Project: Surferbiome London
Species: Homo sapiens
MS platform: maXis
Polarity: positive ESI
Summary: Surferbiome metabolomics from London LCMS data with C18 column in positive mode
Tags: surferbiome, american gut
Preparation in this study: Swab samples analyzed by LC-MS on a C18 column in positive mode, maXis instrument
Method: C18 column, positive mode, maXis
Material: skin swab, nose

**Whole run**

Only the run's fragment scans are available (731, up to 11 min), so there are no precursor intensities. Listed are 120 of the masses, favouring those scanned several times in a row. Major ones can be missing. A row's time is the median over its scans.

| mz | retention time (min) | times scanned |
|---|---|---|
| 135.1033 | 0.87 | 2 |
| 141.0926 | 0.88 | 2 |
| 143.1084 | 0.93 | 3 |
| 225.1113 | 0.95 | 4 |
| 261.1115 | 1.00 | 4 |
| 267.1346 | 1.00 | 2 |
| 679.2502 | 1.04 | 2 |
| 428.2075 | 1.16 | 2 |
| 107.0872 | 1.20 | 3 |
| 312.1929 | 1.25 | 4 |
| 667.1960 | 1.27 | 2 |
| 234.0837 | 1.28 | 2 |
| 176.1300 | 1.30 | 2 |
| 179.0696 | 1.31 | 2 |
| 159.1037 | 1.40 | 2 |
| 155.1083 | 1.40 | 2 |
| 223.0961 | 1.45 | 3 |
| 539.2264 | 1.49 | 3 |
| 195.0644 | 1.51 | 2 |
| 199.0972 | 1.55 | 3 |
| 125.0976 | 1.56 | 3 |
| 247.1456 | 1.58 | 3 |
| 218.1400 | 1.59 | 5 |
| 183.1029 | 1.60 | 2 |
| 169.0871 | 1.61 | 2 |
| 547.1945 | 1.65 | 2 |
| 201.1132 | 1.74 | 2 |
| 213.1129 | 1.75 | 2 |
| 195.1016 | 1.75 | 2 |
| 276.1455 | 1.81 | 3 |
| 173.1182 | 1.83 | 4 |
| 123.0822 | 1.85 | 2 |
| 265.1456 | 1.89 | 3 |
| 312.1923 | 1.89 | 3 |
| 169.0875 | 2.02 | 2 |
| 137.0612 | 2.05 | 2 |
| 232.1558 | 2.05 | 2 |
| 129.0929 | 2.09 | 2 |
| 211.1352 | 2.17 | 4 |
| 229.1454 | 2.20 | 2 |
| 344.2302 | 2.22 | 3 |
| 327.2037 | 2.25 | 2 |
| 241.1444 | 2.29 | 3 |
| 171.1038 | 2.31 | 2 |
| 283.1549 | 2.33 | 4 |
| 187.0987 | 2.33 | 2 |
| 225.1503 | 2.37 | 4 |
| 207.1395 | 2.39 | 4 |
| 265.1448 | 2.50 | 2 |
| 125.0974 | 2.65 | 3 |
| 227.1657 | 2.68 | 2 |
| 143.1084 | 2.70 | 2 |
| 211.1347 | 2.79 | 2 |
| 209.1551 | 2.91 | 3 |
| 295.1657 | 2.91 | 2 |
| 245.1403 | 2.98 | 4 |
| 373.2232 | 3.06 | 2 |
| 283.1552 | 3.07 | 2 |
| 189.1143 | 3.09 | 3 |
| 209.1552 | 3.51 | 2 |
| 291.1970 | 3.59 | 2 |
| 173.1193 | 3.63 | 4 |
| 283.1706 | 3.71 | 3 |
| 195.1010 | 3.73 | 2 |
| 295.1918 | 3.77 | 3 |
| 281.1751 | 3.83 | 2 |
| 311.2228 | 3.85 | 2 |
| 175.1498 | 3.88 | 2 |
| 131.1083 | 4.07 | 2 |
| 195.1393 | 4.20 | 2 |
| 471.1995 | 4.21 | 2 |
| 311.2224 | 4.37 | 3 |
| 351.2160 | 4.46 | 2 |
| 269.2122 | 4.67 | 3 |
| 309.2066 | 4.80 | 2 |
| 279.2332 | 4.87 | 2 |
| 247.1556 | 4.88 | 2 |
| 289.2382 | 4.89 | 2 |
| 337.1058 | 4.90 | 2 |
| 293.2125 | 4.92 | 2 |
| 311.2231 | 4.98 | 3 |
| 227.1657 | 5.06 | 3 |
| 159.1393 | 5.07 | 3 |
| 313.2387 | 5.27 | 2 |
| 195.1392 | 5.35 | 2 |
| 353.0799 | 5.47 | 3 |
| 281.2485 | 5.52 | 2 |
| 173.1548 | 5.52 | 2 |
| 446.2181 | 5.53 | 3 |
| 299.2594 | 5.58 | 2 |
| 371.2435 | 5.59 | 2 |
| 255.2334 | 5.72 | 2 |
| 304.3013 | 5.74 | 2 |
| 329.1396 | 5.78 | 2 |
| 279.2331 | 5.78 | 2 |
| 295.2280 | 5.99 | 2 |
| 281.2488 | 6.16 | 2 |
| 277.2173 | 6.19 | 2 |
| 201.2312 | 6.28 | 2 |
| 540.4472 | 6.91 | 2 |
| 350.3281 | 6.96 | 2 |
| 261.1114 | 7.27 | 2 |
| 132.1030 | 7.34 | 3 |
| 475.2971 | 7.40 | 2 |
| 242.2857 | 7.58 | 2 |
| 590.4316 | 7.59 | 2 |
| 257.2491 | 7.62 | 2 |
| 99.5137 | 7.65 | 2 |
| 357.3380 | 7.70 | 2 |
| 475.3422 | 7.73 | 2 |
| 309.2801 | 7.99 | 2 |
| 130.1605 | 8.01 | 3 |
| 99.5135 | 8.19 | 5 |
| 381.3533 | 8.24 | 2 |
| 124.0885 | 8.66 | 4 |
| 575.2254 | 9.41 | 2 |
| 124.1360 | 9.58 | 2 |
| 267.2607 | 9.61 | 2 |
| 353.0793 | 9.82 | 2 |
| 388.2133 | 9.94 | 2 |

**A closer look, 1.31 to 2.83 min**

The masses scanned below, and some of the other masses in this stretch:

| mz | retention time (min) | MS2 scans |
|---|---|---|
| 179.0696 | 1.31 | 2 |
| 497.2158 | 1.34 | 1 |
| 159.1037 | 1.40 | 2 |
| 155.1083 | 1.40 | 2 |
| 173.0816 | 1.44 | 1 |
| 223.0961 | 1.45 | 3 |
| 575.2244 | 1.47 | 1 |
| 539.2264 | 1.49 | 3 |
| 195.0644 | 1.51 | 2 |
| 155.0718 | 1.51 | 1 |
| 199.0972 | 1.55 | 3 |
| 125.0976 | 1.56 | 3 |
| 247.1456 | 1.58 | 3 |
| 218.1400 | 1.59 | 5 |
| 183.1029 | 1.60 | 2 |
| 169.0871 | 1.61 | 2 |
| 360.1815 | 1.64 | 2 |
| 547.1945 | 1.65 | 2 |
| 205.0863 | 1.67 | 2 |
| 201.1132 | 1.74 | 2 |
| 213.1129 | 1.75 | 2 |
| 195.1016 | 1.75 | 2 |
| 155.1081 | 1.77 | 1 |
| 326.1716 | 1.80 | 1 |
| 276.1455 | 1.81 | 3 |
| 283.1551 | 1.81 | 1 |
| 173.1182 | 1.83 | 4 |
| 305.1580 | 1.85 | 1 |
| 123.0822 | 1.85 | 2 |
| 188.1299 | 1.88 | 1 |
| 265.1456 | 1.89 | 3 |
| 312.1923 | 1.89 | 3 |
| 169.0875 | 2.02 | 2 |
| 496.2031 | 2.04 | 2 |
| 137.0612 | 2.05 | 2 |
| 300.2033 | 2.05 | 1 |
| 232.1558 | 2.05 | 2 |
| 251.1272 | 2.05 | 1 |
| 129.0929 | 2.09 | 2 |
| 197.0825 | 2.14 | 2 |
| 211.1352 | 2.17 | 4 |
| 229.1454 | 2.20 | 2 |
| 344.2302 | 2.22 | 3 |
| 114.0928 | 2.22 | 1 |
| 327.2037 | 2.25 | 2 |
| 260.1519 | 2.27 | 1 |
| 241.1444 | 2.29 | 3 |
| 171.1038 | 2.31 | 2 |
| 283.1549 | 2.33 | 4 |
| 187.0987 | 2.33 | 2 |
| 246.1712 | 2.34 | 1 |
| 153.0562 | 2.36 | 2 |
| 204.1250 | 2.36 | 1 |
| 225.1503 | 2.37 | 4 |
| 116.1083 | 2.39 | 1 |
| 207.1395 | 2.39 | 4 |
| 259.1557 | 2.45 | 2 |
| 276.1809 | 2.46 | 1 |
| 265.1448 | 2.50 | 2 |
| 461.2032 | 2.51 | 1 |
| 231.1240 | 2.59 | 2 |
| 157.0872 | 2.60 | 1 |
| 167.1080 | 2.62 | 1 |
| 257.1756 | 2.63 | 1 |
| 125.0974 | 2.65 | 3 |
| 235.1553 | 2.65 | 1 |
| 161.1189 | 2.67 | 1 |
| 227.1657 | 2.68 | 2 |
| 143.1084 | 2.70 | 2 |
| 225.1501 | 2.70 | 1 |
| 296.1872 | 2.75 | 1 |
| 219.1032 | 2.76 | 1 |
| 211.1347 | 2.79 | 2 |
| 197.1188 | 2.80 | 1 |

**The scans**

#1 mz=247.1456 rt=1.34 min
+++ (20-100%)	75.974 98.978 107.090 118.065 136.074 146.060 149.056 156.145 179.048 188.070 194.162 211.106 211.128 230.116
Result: Tentatively Hypaphorine, C[N+](C)(C)C(Cc1c[nH]c2ccccc12)C(=O)O (C14H19N2O2, [M]+). Some main peaks are unassigned, so the spectrum may be mixed.

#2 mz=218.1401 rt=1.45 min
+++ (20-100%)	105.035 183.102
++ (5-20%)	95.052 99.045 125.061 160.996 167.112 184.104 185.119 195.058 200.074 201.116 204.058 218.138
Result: The ion is C10H20NO4+. This scan alone may not settle the call.

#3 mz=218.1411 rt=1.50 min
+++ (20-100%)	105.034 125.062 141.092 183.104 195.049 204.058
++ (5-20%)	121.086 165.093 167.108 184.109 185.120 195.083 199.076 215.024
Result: Precursor loses H2O + NH3 to 183.104.

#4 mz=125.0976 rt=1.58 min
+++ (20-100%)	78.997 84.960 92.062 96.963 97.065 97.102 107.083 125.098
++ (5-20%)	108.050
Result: Precursor loses CO to 97.102, C2H4 to 97.065. Small ions: 97.065 C6H9O+.

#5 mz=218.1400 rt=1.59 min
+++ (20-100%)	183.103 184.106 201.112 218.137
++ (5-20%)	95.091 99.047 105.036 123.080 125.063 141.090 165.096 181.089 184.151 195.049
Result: The ion is C10H20NO4+. This scan alone may not settle the call.

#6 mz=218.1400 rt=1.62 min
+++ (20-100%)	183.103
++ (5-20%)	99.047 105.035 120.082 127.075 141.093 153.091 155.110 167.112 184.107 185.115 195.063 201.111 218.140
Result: The ion is C10H20NO4+. This scan alone may not settle the call.

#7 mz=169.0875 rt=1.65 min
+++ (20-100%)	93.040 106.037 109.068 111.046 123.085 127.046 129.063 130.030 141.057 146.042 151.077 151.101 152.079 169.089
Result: Precursor loses H2O to 151.077.

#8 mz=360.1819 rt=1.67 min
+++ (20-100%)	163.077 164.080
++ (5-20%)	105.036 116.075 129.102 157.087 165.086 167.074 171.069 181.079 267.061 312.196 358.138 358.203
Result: Ion formula probably C20H26NO5+. Some main peaks are unassigned, so the spectrum may be mixed.

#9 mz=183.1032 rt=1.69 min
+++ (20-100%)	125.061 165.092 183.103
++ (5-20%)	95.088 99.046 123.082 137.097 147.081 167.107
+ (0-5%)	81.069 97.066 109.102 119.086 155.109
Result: Precursor loses H2O to 165.092, 2 H2O to 147.081, CH2O2 to 137.097, C2H4O2 to 123.082. Small ions: 119.086 C9H11+.

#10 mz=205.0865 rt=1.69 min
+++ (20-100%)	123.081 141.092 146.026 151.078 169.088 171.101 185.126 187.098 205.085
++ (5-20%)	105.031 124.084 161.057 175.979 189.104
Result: Ion formula probably C12H13O3+. The call may need more than this one scan. Some main peaks are unassigned, so the spectrum may be mixed.

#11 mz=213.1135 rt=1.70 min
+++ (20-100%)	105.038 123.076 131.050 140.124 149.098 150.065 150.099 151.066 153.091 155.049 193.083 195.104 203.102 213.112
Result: Ion formula probably C11H17O4+. This scan alone may not settle the call. Some main peaks are unassigned, so the spectrum may be mixed.

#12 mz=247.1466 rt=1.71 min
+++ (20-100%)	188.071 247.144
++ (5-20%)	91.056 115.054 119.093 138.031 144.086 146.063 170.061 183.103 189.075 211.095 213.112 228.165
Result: Precursor loses C3H9N to 188.071. Small ions: 115.054 C9H7+.

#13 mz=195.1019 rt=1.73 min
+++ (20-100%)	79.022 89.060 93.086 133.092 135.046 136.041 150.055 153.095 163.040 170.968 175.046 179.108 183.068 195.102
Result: Ion formula probably C11H15O3+. Some main peaks are unassigned, so the spectrum may be mixed.

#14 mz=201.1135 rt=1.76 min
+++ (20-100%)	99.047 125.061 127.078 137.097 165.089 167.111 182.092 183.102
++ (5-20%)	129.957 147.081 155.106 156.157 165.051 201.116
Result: Ion formula probably C10H17O4+. This scan alone may not settle the call.

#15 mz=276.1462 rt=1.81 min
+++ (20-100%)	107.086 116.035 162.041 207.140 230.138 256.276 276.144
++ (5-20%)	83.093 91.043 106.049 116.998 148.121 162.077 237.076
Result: Precursor loses CH2O2 to 230.138. Small ions: 116.035 C4H6NO3+, 107.086 C8H11+.

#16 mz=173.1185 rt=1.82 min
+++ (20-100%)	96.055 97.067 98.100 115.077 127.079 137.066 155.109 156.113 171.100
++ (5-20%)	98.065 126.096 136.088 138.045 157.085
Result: The ion is C9H17O3+. This scan alone may not settle the call. Some main peaks are unassigned, so the spectrum may be mixed.

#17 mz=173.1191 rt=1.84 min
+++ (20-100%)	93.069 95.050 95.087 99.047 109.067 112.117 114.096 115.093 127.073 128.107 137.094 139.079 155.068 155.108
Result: Precursor loses H2O to 155.108.

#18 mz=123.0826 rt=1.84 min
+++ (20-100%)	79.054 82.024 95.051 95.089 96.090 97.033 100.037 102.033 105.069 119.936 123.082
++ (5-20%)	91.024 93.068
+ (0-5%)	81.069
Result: Precursor loses C2H4 to 95.051.

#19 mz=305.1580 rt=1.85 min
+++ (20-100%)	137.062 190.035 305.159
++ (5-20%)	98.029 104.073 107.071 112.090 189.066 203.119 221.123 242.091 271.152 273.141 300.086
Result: Not annotated.

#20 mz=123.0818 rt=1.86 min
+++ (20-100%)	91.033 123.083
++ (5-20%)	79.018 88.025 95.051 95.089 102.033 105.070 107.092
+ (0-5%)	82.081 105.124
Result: Precursor loses H2O to 105.070, C2H4 to 95.051. Small ions: 105.070 C8H9+, 79.018 C5H3O+.

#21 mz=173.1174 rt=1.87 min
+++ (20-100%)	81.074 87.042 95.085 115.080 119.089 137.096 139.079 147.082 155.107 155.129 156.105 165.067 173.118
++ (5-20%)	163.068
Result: The ion is C9H17O3+. Some main peaks are unassigned, so the spectrum may be mixed.

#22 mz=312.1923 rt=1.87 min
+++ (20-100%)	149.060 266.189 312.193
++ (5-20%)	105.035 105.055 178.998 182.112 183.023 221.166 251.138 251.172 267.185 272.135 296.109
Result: Small ions: 105.055 C4H9O3+.

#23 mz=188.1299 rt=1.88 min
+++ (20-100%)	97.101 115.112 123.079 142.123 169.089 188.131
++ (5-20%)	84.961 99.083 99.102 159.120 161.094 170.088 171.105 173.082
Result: Precursor loses CH2O2 to 142.123. Small ions: 115.112 C7H15O+, 97.101 C7H13+.

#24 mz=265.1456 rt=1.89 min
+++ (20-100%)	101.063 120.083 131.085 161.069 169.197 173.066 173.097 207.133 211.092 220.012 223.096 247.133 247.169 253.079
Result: Precursor loses H2O to 247.133. Small ions: 131.085 C10H11+.

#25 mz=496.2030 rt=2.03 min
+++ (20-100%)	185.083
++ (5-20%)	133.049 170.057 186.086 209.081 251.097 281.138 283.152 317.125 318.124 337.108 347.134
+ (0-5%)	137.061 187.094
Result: The ion is C20H34NO13+. Confidence 0.99.
Annotated peaks: 283.152 C15H23O5+ | 281.138 C15H21O5+ | 209.081 C11H13O4+ | 185.083 C12H11NO+• | 170.057 C8H10O4+• | 133.049 C5H9O4+

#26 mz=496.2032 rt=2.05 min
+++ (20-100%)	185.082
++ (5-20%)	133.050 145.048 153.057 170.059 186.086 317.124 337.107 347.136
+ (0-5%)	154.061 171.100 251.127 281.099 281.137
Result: The ion is C20H34NO13+. Confidence 0.98.
Annotated peaks: 281.137 C15H21O5+ | 251.127 C14H19O4+ | 185.082 C12H11NO+• | 171.100 C9H15O3+ | 170.059 C11H8NO+ | 153.057 C11H7N+• | 145.048 C6H9O4+ | 133.050 C5H9O4+

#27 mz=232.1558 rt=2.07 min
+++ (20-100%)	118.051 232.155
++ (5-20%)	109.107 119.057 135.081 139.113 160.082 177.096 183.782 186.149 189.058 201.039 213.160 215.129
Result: Precursor loses CH2O2 to 186.149.

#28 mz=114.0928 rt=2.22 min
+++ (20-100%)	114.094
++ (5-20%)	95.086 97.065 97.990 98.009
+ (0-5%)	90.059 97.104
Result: Precursor loses NH3 to 97.065. Small ions: 97.065 C6H9O+.

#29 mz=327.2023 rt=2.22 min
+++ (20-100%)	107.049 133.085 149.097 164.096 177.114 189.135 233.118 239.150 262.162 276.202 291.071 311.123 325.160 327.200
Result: Tentatively heptaethylene glycol, OCCOCCOCCOCCOCCOCCOCCO (C14H30O8, [M+H]+). Some main peaks are unassigned, so the spectrum may be mixed.

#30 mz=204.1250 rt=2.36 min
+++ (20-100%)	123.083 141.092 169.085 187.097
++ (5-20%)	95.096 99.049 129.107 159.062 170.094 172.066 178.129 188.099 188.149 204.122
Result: Precursor loses NH3 to 187.097.

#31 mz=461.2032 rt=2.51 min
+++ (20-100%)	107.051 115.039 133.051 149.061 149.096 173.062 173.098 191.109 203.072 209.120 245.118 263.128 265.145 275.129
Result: Ion formula probably C21H33O11+. This ion alone may not settle the call. Some main peaks are unassigned, so the spectrum may be mixed.

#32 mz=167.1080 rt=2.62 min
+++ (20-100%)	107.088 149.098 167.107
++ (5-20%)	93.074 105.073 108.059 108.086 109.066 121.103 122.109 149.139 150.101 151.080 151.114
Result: No confident match or formula.

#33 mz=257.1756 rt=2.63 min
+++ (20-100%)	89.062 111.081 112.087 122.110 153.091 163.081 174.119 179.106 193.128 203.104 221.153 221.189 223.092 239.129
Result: Precursor loses 2 H2O to 221.153. Small ions: 153.091 C9H13O2+.

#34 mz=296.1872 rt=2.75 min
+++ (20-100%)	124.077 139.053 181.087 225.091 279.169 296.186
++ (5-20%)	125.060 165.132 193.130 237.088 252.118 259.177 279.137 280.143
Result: Ion formula probably C16H26NO4+. This scan alone may not settle the call. Some main peaks are unassigned, so the spectrum may be mixed.

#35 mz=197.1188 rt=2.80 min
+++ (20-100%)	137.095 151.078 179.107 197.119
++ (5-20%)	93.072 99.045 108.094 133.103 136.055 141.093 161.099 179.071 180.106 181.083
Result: Precursor loses H2O to 179.107, CH2O2 + H2O to 133.103.

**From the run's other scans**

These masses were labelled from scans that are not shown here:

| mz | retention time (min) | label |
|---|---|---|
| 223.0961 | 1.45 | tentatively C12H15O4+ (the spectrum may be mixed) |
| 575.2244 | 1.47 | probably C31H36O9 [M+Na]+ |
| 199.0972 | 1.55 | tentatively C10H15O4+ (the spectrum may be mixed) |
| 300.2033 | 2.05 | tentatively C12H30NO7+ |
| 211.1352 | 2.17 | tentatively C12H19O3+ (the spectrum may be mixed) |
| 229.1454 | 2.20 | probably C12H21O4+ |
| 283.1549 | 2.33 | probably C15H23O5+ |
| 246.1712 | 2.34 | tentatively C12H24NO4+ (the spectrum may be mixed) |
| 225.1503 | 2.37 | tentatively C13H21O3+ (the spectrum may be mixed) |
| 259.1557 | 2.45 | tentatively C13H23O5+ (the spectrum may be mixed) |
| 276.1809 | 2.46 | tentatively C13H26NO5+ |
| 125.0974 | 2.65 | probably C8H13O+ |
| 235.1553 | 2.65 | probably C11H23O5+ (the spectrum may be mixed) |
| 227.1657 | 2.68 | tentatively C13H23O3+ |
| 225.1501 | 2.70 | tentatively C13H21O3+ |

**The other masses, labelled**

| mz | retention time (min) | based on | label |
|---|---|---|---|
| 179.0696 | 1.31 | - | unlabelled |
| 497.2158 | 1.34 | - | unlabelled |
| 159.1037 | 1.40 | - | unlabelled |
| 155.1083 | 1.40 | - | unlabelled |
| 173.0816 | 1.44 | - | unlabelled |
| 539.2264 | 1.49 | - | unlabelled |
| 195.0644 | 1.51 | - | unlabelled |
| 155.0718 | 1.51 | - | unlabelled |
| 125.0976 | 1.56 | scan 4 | unlabelled |
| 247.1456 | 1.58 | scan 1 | tentatively Hypaphorine, C14H19N2O2 [M]+ (the spectrum may be mixed) |
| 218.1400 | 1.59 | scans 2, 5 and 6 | probably C10H20NO4+ |
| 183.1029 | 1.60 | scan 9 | unlabelled |
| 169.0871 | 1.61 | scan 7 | unlabelled |
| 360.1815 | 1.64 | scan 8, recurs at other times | tentatively C20H26NO5+ (the spectrum may be mixed) (perhaps background, or a peak's tail) |
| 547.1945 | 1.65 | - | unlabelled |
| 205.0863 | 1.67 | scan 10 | tentatively C12H13O3+ (the spectrum may be mixed) |
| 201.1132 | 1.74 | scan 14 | tentatively C10H17O4+ |
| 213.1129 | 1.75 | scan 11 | tentatively C11H17O4+ (the spectrum may be mixed) |
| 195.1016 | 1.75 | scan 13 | tentatively C11H15O3+ (the spectrum may be mixed) |
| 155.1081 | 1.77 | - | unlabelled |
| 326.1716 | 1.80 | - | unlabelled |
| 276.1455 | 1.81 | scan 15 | unlabelled |
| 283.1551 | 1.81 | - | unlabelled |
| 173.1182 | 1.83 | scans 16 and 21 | probably C9H17O3+ (the spectrum may be mixed) |
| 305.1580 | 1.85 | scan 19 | unlabelled |
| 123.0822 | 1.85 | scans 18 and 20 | unlabelled |
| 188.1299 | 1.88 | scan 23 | unlabelled |
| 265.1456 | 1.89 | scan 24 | unlabelled |
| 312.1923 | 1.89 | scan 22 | unlabelled |
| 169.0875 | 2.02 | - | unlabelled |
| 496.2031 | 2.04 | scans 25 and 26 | C20H34NO13+ |
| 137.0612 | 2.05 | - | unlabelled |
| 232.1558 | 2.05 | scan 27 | unlabelled |
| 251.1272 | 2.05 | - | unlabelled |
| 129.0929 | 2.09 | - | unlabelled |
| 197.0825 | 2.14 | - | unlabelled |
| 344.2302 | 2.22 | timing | probably [M+NH4]+ of the molecule that gives 327.2037 (tentatively heptaethylene glycol), usually a lab contaminant |
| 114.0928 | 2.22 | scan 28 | unlabelled |
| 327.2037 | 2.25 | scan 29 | tentatively heptaethylene glycol, C14H30O8 [M+H]+ (the spectrum may be mixed), usually a lab contaminant |
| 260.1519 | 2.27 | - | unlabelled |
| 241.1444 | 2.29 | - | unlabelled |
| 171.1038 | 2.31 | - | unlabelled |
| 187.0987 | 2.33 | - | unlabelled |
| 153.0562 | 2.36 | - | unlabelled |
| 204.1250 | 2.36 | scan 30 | unlabelled |
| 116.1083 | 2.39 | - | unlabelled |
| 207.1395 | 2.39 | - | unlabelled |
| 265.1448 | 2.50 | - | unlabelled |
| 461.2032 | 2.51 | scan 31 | tentatively C21H33O11+ (the spectrum may be mixed) |
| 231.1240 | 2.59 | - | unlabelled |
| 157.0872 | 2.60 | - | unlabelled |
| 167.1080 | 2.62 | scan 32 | unlabelled |
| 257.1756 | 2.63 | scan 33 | unlabelled |
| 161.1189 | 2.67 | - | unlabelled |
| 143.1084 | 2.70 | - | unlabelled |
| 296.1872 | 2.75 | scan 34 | tentatively C16H26NO4+ (the spectrum may be mixed) |
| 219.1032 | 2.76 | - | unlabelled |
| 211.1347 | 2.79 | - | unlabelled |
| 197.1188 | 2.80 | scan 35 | unlabelled |

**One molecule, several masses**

- At 2.25 min, 2 masses probably come from one molecule, tentatively heptaethylene glycol (C14H30O8), usually a lab contaminant: 327.2037 [M+H]+ and 344.2302 [M+NH4]+.